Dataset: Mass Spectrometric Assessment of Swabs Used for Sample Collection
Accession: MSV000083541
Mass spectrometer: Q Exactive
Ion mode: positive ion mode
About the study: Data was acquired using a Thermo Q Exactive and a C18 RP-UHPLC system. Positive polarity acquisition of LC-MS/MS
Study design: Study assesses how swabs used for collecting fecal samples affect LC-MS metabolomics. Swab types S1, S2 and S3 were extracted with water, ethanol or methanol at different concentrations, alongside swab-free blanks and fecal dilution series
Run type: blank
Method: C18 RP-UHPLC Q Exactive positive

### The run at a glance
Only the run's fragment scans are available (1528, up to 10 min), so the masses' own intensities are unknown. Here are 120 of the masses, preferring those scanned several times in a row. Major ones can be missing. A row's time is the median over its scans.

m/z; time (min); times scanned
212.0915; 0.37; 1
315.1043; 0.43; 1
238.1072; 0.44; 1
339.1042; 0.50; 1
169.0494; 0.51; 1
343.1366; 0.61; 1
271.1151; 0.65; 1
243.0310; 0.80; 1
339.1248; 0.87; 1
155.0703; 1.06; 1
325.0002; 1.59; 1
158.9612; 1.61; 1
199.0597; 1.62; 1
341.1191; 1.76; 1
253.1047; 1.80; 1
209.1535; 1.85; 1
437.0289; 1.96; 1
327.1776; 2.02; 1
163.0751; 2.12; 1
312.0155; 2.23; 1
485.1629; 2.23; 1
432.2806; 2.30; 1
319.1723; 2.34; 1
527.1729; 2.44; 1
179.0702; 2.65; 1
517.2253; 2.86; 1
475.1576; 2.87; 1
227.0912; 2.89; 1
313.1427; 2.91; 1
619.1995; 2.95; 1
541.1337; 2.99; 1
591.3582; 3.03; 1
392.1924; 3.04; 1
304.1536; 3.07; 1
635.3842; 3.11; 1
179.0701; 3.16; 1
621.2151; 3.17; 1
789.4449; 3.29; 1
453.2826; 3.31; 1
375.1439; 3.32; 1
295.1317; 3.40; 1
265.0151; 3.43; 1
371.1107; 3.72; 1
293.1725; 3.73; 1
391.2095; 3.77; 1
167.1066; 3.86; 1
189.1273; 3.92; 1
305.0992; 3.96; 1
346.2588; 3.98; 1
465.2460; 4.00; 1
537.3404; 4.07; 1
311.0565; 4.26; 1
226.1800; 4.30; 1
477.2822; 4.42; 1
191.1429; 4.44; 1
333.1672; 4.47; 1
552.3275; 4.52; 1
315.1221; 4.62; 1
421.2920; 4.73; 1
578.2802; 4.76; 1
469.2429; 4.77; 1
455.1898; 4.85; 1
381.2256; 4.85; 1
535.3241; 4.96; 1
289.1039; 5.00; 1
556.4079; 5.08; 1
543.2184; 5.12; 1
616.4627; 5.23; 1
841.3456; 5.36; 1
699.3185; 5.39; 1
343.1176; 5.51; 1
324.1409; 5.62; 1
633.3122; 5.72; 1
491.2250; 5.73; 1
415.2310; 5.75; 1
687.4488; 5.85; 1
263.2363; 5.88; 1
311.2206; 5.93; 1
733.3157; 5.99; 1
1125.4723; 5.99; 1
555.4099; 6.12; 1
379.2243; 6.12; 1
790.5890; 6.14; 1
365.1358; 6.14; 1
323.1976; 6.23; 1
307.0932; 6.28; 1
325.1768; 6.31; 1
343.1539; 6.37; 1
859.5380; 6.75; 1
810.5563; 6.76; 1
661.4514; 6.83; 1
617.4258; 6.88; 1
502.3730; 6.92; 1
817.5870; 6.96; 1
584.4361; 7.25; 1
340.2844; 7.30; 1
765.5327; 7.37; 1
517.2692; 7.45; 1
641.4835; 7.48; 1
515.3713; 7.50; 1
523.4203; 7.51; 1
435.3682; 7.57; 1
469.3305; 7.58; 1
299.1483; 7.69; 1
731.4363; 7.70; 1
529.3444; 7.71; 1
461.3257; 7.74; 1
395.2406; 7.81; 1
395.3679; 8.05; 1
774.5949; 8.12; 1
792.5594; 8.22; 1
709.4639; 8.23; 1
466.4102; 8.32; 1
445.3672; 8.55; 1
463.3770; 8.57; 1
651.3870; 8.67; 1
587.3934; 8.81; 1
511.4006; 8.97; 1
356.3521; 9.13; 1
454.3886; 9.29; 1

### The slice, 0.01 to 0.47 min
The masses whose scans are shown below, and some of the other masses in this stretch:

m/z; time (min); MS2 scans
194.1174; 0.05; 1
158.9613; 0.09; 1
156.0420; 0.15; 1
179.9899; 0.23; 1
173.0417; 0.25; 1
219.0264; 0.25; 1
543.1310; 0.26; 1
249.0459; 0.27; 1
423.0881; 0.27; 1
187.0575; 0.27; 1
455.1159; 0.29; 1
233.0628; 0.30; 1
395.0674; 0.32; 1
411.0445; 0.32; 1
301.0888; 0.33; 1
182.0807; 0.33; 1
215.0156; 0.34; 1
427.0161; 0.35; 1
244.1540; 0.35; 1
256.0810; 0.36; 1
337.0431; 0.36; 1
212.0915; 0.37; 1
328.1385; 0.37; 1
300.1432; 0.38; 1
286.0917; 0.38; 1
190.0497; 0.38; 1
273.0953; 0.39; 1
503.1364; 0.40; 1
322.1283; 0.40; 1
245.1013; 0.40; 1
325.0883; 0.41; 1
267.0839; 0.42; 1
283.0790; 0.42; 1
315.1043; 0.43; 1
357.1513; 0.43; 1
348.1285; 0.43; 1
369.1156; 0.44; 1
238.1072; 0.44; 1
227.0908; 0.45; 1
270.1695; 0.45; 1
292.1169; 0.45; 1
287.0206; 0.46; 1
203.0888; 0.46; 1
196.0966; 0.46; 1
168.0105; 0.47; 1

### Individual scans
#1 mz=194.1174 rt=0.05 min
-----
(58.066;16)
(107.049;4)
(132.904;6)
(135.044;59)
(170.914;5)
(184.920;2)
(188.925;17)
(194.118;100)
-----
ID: Tentatively (4-carboxyphenyl)methyl-trimethylazanium, C[N+](C)(C)Cc1ccc(C(=O)O)cc1 or a related isomer (C11H16NO2, [M]+). (p = 0.51). Class: Benzene and substituted derivatives.
Possible structures for C11H16NO2 [M]+ (probability):
  (4-carboxyphenyl)methyl-trimethylazanium, C[N+](C)(C)Cc1ccc(C(=O)O)cc1, p=39%
  (3-carboxyphenyl)methyl-trimethylazanium, C[N+](C)(C)Cc1cccc(C(=O)O)c1, p=3%
  none of these, p=58%
Peak assignments:
  58.066 = C3H8N+
  107.049 = C7H7O+ (loss of C4H9NO)
  135.044 = C8H7O2+ (loss of C3H9N)
  194.118 = C11H16NO2+ (precursor)

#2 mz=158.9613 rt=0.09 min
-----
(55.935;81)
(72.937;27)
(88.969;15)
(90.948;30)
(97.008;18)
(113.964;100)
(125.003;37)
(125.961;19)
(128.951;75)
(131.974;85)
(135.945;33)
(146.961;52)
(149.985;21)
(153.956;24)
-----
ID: Likely salt cluster ion. (p = 0.80)

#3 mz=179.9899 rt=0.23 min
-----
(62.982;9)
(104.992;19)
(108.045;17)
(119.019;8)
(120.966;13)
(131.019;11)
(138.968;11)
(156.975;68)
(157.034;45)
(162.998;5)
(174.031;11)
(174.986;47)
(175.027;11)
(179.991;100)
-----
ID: Likely inorganic or metal-containing ion. This scan alone may not settle the call. (p = 0.76)

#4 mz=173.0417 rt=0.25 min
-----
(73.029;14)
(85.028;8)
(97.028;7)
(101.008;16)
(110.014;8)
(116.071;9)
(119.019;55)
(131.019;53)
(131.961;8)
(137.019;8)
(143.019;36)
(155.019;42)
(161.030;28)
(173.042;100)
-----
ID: By mass alone: 73.029 C3H5O2+. No formula scored well. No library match.

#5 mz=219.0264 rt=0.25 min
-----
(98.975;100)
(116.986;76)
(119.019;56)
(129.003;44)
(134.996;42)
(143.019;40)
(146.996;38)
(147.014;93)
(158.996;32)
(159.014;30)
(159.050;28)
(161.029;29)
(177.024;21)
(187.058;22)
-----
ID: No formula scored well. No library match.

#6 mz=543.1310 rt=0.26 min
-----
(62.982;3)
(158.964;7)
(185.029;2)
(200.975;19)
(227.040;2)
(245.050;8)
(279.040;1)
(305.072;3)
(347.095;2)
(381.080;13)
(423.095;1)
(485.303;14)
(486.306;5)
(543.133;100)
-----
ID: Losses from the precursor: C6H10O5 to 381.080. No formula scored well. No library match.

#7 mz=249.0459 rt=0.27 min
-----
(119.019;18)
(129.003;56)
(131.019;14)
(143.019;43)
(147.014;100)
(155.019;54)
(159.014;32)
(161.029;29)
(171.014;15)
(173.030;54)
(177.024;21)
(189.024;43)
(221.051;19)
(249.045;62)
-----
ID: Losses from the precursor: CO to 221.051, C2H4O2 to 189.024. No formula scored well. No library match.

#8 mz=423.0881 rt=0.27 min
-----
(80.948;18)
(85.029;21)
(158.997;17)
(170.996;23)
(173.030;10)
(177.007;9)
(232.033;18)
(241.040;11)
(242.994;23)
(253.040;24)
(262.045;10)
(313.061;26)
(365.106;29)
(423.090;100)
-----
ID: Likely inorganic or metal-containing ion. This scan alone may not settle the call. (p = 0.60)

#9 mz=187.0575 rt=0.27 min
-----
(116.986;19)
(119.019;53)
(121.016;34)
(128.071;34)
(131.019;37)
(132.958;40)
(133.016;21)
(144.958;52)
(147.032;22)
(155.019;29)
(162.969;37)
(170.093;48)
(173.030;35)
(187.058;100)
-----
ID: No formula scored well. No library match.

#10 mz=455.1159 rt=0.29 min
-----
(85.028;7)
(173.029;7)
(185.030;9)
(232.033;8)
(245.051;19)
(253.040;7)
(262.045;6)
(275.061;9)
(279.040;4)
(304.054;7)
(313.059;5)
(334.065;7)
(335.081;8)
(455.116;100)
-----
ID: By mass alone: 85.028 C4H5O2+. No formula scored well. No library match.

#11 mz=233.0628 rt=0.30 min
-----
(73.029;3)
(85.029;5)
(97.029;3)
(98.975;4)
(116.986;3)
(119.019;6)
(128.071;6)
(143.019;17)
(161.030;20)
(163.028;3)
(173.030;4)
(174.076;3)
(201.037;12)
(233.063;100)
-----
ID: Losses from the precursor: CH4O to 201.037. By mass alone: 128.071 C6H10NO2+, 97.029 C5H5O2+, 73.029 C3H5O2+. No formula scored well. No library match.

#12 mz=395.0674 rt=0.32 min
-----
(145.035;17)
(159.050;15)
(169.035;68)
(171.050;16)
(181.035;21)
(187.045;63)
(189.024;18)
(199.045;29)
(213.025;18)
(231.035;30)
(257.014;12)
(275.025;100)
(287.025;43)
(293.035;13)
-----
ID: Candidate ion formulas, none certain: C14H16N2NaO10+, score 0.14. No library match.

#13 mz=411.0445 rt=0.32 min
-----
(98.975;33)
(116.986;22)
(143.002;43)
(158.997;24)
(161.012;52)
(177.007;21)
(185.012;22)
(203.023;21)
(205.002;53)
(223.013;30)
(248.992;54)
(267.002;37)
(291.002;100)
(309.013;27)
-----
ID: Best formula C10H20O13P2 as [M+H]+; not identified further.
Peak assignments:
  116.986 = H7O3P2+
  143.002 = C2H9O3P2+
  158.997 = C2H9O4P2+
  161.012 = C2H11O4P2+
  177.007 = C2H11O5P2+
  185.012 = C4H11O4P2+
  203.023 = C4H13O5P2+
  205.002 = C3H11O6P2+
  223.013 = C3H13O7P2+
  248.992 = C4H11O8P2+
  267.002 = C4H13O9P2+
  291.002 = C6H13O9P2+
  309.013 = C6H15O10P2+

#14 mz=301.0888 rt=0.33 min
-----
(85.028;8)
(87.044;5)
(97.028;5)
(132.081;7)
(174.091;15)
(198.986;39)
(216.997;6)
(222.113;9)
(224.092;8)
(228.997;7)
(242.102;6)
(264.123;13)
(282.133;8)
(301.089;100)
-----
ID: Likely calcium adduct ion: CaC11H21N2O3S+. (p = 0.52)

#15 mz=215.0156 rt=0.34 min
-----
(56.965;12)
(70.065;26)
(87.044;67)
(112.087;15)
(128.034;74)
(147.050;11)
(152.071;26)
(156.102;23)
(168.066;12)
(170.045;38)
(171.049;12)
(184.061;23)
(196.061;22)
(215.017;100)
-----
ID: By mass alone: 87.044 C4H7O2+. No formula scored well. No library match.

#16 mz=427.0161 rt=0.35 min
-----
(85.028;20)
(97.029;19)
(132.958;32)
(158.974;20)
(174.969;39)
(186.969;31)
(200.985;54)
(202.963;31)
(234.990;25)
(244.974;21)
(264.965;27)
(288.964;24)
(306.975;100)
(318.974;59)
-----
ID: Likely inorganic or metal-containing ion. (p = 0.80)

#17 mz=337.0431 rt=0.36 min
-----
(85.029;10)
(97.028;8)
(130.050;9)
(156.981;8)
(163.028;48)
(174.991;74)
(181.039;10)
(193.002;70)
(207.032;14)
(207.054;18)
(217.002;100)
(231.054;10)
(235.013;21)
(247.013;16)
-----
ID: Likely metal adduct ion. (p = 0.56)

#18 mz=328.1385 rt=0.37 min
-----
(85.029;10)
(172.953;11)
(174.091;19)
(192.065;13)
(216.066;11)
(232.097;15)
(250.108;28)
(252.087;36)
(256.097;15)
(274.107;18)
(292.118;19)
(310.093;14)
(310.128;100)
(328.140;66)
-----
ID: Likely formula C15H21NO7 ([M+H]+, ion C15H22NO7+). (p = 0.92).
Possible structures for C15H21NO7 [M+H]+ (probability):
  O=CC(NC(Cc1ccccc1)C(=O)O)C(O)C(O)C(O)CO, p=20%
  none of these, p=80%
Peak assignments:
  85.029 = C4H5O2+
  174.091 = C11H12NO+
  192.065 = C10H10NO3+
  216.066 = C12H10NO3+
  232.097 = C13H14NO3+
  250.108 = C13H16NO4+ (loss of C2H6O3)
  252.087 = C12H14NO5+ (loss of C3H8O2)
  256.097 = C15H14NO3+
  274.107 = C15H16NO4+ (loss of 3 H2O)
  292.118 = C15H18NO5+ (loss of 2 H2O)
  310.128 = C15H20NO6+ (loss of H2O)
  328.140 = C15H22NO7+ (precursor)

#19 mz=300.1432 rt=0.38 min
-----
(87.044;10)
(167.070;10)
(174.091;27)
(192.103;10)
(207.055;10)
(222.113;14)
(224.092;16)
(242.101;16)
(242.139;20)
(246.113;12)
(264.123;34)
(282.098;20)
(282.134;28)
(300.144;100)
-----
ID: Best formula C14H21NO6 as [M+H]+; not identified further.
Peak assignments:
  87.044 = C4H7O2+
  167.070 = C9H11O3+
  174.091 = C11H12NO+
  192.103 = C11H14NO2+
  222.113 = C12H16NO3+ (loss of C2H6O3)
  224.092 = C11H14NO4+ (loss of C3H8O2)
  242.101 = C11H16NO5+ (loss of C3H6O)
  242.139 = C12H20NO4+ (loss of C2H2O2)
  246.113 = C14H16NO3+ (loss of 3 H2O)
  264.123 = C14H18NO4+ (loss of 2 H2O)
  282.134 = C14H20NO5+ (loss of H2O)
  300.144 = C14H22NO6+ (precursor)

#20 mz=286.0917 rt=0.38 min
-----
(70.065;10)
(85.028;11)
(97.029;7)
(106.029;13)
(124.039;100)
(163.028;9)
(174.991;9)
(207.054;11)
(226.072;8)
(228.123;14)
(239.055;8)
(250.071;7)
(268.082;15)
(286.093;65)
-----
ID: The ion is C12H16NO7+. (p = 1.00).
Peak assignments:
  70.065 = C4H8N+
  85.028 = C4H5O2+
  97.029 = C5H5O2+
  106.029 = C6H4NO+
  124.039 = C6H6NO2+
  226.072 = C10H12NO5+ (loss of C2H4O2)
  239.055 = C11H11O6+ (loss of CH5NO)
  250.071 = C12H12NO5+ (loss of 2 H2O)
  268.082 = C12H14NO6+ (loss of H2O)
  286.093 = C12H16NO7+ (precursor)

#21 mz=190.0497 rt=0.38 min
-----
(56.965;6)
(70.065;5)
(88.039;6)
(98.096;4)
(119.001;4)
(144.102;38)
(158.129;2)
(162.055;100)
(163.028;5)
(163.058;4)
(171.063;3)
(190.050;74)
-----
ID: Losses from the precursor: CO to 162.055. No formula scored well. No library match.

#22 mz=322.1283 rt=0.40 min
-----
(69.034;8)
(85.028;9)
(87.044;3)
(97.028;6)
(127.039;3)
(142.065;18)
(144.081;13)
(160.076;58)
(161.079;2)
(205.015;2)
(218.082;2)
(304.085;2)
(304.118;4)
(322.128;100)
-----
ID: Likely formula C16H19NO6 ([M+H]+, ion C16H20NO6+). (p = 0.85).
Peak assignments:
  69.034 = C4H5O+
  85.028 = C4H5O2+
  87.044 = C4H7O2+
  97.028 = C5H5O2+
  127.039 = C6H7O3+
  142.065 = C10H8N+
  144.081 = C10H10N+
  160.076 = C10H10NO+
  304.118 = C16H18NO5+ (loss of H2O)
  322.128 = C16H20NO6+ (precursor)

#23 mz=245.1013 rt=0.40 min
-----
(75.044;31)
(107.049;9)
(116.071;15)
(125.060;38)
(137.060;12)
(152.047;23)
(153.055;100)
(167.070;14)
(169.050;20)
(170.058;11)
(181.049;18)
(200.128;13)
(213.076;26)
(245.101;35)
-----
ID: Likely formula C11H16O6 ([M+H]+, ion C11H17O6+). (p = 0.93).
Peak assignments:
  75.044 = C3H7O2+
  107.049 = C7H7O+
  125.060 = C7H9O2+
  137.060 = C8H9O2+
  152.047 = C8H8O3+•
  153.055 = C8H9O3+ (loss of C3H8O3)
  167.070 = C9H11O3+ (loss of C2H6O3)
  169.050 = C8H9O4+ (loss of C3H8O2)
  170.058 = C8H10O4+•
  181.049 = C9H9O4+
  213.076 = C10H13O5+ (loss of CH4O)
  245.101 = C11H17O6+ (precursor)

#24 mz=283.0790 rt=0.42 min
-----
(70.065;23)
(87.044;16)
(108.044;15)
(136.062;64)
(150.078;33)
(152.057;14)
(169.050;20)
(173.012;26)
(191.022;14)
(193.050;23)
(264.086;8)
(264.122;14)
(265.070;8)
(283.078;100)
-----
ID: Losses from the precursor: H2O to 265.070. By mass alone: 87.044 C4H7O2+, 70.065 C4H8N+. Commonly read as 70.065 (proline immonium), though other structures fit. No formula scored well. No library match.

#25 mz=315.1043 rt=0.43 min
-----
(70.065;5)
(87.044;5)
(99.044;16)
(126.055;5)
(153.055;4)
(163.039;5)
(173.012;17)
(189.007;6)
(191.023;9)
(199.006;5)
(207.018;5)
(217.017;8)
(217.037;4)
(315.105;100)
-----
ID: By mass alone: 153.055 C8H9O3+, 87.044 C4H7O2+, 70.065 C4H8N+. Commonly read as 70.065 (proline immonium), though other structures fit. No formula scored well. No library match.

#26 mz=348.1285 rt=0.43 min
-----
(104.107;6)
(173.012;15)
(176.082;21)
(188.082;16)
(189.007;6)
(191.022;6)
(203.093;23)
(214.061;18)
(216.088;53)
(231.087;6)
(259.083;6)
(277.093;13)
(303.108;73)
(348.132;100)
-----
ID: Likely Kinetin Riboside, OCC1OC(n2cnc3c(NCc4ccco4)ncnc32)C(O)C1O or a close isomer (C15H17N5O5, [M+H]+). (p = 0.87).
Possible structures for C15H17N5O5 [M+H]+ (probability):
  Kinetin Riboside, OCC1OC(n2cnc3c(NCc4ccco4)ncnc32)C(O)C1O, p=46%
  CC#Cc1nc(N)c2c(C(N)=O)cn(C3OC(CO)C(O)C3O)c2n1, p=6%
  none of these, p=48%
Peak assignments:
  176.082 = C9H10N3O+
  188.082 = C10H10N3O+
  203.093 = C10H11N4O+
  214.061 = C11H8N3O2+
  216.088 = C10H10N5O+
  231.087 = C11H11N4O2+
  259.083 = C12H11N4O3+ (loss of C3H7NO2)
  277.093 = C12H13N4O4+ (loss of C3H5NO)
  303.108 = C14H15N4O4+ (loss of CH3NO)
  348.132 = C15H18N5O5+ (precursor)

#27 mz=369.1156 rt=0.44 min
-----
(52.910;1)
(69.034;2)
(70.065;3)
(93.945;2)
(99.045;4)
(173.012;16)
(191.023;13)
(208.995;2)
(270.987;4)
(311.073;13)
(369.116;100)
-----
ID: By mass alone: 99.045 C5H7O2+, 70.065 C4H8N+, 69.034 C4H5O+. Commonly read as 70.065 (proline immonium), though other structures fit. No formula scored well. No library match.

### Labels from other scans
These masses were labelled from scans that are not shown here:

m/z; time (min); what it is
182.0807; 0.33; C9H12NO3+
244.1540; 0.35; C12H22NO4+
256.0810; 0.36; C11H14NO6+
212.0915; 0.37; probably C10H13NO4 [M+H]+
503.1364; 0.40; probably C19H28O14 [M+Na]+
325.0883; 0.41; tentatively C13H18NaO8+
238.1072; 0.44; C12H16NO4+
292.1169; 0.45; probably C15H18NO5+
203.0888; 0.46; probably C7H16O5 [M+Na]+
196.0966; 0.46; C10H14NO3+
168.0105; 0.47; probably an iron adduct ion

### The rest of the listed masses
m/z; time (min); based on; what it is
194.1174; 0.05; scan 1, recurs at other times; tentatively (4-carboxyphenyl)methyl-trimethylazanium or an isomer, C11H16NO2 [M]+, usually a lab contaminant (perhaps background, or a peak's tail)
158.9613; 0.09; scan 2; probably a salt cluster ion
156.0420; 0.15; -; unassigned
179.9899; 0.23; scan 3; probably an inorganic or metal-containing ion
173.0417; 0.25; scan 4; unassigned
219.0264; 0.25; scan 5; unassigned
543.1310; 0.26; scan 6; unassigned
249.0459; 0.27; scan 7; unassigned
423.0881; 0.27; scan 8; probably an inorganic or metal-containing ion
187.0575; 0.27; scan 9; unassigned
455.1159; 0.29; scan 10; unassigned
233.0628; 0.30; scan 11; unassigned
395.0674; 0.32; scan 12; unassigned
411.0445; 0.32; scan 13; probably C10H20O13P2 [M+H]+
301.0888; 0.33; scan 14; probably a calcium adduct ion
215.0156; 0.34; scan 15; unassigned
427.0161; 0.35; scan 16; probably an inorganic or metal-containing ion
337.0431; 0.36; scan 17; probably a metal adduct ion
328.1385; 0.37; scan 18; probably C15H21NO7 [M+H]+
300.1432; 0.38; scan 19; probably C14H21NO6 [M+H]+
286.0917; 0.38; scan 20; C12H16NO7+
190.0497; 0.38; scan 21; unassigned
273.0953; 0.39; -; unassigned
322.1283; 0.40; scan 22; probably C16H19NO6 [M+H]+
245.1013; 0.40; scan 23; probably C11H16O6 [M+H]+
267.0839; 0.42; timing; probably [M+Na]+ of the molecule that gives 245.1013 (C11H16O6)
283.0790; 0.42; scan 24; unassigned
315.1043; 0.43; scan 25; unassigned
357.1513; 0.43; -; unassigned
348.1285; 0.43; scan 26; likely Kinetin Riboside or an isomer, C15H17N5O5 [M+H]+
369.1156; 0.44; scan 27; unassigned
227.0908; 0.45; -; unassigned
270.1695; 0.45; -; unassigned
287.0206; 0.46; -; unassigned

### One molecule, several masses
- At 0.40 min, 2 masses probably come from one molecule, C11H16O6: 245.1013 [M+H]+ and 267.0839 [M+Na]+.